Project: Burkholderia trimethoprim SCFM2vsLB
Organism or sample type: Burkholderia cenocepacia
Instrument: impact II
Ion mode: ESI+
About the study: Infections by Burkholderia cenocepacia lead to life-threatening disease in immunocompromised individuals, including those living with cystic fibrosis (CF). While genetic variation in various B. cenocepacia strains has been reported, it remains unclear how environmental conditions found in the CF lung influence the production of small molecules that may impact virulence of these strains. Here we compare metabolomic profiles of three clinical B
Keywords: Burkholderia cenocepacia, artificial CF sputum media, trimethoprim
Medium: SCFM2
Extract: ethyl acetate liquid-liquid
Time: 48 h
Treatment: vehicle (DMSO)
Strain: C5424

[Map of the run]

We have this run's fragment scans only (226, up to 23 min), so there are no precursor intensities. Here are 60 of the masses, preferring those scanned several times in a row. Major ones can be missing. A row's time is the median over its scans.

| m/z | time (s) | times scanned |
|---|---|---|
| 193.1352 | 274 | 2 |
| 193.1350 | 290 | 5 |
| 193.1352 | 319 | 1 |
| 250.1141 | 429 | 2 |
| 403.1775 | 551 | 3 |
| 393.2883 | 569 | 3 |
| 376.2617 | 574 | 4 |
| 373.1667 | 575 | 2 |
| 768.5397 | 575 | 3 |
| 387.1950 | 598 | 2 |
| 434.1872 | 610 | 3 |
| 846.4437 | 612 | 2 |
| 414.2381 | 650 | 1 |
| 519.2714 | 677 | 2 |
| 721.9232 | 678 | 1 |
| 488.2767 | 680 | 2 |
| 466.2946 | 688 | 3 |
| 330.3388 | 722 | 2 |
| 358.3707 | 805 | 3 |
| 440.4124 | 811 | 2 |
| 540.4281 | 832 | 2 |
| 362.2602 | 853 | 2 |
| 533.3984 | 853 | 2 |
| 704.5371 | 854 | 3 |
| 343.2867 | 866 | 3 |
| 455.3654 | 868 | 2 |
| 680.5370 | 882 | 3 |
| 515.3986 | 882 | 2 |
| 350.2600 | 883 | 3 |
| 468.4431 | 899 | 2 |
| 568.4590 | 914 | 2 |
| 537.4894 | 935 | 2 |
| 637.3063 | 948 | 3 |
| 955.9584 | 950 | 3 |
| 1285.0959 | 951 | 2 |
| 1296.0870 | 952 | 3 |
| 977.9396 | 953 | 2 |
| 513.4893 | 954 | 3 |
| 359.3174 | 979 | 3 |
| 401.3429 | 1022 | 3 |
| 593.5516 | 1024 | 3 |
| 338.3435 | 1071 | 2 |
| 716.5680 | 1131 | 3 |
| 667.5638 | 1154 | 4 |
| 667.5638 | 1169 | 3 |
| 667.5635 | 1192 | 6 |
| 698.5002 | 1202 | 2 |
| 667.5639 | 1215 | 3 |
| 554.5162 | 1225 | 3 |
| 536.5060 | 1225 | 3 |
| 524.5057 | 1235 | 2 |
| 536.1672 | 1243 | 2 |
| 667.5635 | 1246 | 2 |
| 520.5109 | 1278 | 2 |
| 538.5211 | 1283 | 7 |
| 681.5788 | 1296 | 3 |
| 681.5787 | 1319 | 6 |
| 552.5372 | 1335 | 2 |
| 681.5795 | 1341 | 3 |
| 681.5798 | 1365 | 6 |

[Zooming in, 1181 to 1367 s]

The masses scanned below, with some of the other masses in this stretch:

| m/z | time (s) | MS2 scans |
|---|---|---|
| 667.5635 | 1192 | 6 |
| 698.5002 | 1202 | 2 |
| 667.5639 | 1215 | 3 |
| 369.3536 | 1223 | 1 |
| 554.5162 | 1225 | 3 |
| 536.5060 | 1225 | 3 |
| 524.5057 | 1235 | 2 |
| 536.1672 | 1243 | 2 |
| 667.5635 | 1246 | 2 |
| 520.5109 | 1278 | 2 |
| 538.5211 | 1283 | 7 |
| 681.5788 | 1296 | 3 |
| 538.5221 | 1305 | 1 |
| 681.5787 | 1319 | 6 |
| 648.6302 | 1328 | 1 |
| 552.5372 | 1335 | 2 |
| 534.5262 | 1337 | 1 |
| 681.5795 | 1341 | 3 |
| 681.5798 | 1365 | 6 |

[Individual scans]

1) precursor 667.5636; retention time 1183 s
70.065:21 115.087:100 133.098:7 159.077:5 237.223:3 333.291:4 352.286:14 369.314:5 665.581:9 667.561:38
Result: C39H75N2O6+; most likely C39H74N2O6 as [M+H]+. No structure assigned. Class: Carboxylic acids and derivatives. A better scan would help confirm this.

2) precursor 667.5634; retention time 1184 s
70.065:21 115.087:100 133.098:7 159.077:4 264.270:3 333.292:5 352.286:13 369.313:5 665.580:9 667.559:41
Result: C39H75N2O6+; most likely C39H74N2O6 as [M+H]+. No structure assigned. Class: Carboxylic acids and derivatives.
Possible structures for C39H74N2O6 [M+H]+ (probability): CCCCCCC=CCCCCCCCC(O)CC(=O)OC(CCCCCCCCCCCCC)CC(=O)NC(CCCN)C(=O)O (in silico), p=11% | other, p=89%

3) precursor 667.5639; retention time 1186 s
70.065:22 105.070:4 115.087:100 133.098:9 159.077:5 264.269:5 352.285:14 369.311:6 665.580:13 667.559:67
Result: Peaks explained: 352.285 C21H38NO3+, 133.098 C5H13N2O2+, 115.087 C5H11N2O+, 70.065 C4H8N+. Tentative composition C39H75N2O6+.

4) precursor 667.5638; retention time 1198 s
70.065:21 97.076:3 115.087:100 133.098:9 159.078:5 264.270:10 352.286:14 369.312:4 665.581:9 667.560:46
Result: Peaks explained: 352.286 C21H38NO3+, 115.087 C5H11N2O+, 70.065 C4H8N+. Tentative composition C39H75N2O6+. Class: Carboxylic acids and derivatives.

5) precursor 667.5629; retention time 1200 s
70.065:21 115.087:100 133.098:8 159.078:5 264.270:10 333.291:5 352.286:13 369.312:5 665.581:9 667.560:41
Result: Assigned product ions: 352.286 C21H38NO3+, 264.270 C18H34N+, 115.087 C5H11N2O+, 70.065 C4H8N+. C39H75N2O6+; most likely C39H74N2O6 as [M+H]+. No structure assigned.
Possible structures for C39H74N2O6 [M+H]+ (probability): CCCCCCC=CCCCCCCCC(O)CC(=O)OC(CCCCCCCCCCCCC)CC(=O)NC(CCCN)C(=O)O (in silico), p=11% | other, p=89%

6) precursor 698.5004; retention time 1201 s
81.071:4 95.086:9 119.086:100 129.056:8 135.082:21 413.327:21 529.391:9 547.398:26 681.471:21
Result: Peaks explained: 681.471 C42H65O7+, 547.398 C33H55O6+, 119.086 C9H11+. Tentative composition C42H68NO7+.
Possible structures for C42H64O7 [M+NH4]+ (probability): CCCCCCCCCCCCCCCCCC(=O)OCC(O)C1OC(c2ccc(C)c(C)c2)OC2COC(c3ccc(C)c(C)c3)OC21, p=33% | other, p=67%

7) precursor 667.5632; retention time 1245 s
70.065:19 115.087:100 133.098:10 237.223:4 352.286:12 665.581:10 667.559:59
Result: Fragments: 352.286 C21H38NO3+, 115.087 C5H11N2O+, 70.065 C4H8N+. Tentative composition C39H75N2O6+.

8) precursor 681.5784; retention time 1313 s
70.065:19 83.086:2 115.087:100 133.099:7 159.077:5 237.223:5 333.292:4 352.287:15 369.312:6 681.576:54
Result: Peaks explained: 369.312 C21H41N2O3+, 352.287 C21H38NO3+, 159.077 C6H11N2O3+, 133.099 C5H13N2O2+, 115.087 C5H11N2O+, 70.065 C4H8N+. [M+H]+ of C40H76N2O6; a weak lead is CCCCCCCCCCCCCC(CC(=O)NC(CCCN)C(=O)O)OC(=O)CC(O)CCCCCCCC1CC1CCCCCC or something close to it. Class: Carboxylic acids and derivatives.

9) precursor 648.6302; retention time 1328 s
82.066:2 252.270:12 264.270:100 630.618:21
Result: Peaks explained: 630.618 C42H80NO2+, 264.270 C18H34N+, 252.270 C17H34N+. Probably Cer 42:2;O2, C42H81NO3, as [M+H]+.

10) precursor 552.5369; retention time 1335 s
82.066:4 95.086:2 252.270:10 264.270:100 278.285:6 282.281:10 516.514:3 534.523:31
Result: The fragments point to ceramide: Cer 18:1;O2/17:0, C35H69NO3, [M+H]+. Double-bond positions are not determined.

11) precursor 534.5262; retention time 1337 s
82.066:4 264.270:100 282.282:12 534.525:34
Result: Appears at about the same time as scan 10, and together they fit one molecule, C35H69NO3, as [M+H]+ there and [M+H-H2O]+ here. Fragment formulas: 282.282 C18H36NO+, 264.270 C18H34N+. Tentatively the lipid Cer 35:1;O2 (C35H69NO3, [M+H-H2O]+).

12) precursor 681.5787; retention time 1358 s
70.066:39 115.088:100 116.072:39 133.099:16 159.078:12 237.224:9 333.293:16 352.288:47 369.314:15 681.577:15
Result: Peaks explained: 352.288 C21H38NO3+, 115.088 C5H11N2O+. [M+H]+ of C40H76N2O6; a weak lead is CCCCCCCCCCCCCC(CC(=O)NC(CCCN)C(=O)O)OC(=O)CC(O)CCCCCCCC1CC1CCCCCC or something close to it. Class: Carboxylic acids and derivatives.

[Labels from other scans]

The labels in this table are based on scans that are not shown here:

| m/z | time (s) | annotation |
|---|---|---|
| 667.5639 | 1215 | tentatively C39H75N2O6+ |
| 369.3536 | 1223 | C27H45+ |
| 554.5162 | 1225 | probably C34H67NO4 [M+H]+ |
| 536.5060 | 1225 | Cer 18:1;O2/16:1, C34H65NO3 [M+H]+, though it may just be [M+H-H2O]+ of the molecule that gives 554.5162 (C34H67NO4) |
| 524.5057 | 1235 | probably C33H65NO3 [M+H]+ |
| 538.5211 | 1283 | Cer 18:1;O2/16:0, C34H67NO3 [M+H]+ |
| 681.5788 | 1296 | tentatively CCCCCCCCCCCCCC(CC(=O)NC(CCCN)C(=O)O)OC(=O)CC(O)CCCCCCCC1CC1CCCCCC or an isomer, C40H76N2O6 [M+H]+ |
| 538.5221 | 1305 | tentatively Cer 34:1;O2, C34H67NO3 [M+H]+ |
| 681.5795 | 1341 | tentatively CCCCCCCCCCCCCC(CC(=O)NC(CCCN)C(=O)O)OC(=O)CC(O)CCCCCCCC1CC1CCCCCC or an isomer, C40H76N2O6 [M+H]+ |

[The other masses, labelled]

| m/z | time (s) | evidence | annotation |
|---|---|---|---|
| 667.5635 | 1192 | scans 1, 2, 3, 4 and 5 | probably C39H74N2O6 [M+H]+ |
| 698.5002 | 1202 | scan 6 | tentatively C42H68NO7+ |
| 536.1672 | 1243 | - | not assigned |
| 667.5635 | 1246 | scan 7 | tentatively C39H75N2O6+ |
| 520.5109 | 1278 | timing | probably [M+H-H2O]+ of the molecule that gives 538.5211 (Cer 18:1;O2/16:0) |
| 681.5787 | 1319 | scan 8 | tentatively CCCCCCCCCCCCCC(CC(=O)NC(CCCN)C(=O)O)OC(=O)CC(O)CCCCCCCC1CC1CCCCCC or an isomer, C40H76N2O6 [M+H]+ |
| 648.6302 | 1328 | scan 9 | likely Cer 42:2;O2, C42H81NO3 [M+H]+ |
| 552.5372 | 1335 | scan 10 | Cer 18:1;O2/17:0, C35H69NO3 [M+H]+ |
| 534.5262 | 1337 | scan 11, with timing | probably [M+H-H2O]+ of the molecule that gives 552.5372 (Cer 18:1;O2/17:0) |
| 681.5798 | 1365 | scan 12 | tentatively CCCCCCCCCCCCCC(CC(=O)NC(CCCN)C(=O)O)OC(=O)CC(O)CCCCCCCC1CC1CCCCCC or an isomer, C40H76N2O6 [M+H]+ |

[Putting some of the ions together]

- At 1283 s, 2 masses probably come from one molecule, Cer 18:1;O2/16:0 (C34H67NO3): 538.5211 [M+H]+ and 520.5109 [M+H-H2O]+.
- At 1335 s, 2 masses probably come from one molecule, Cer 18:1;O2/17:0 (C35H69NO3): 552.5372 [M+H]+ and 534.5262 [M+H-H2O]+.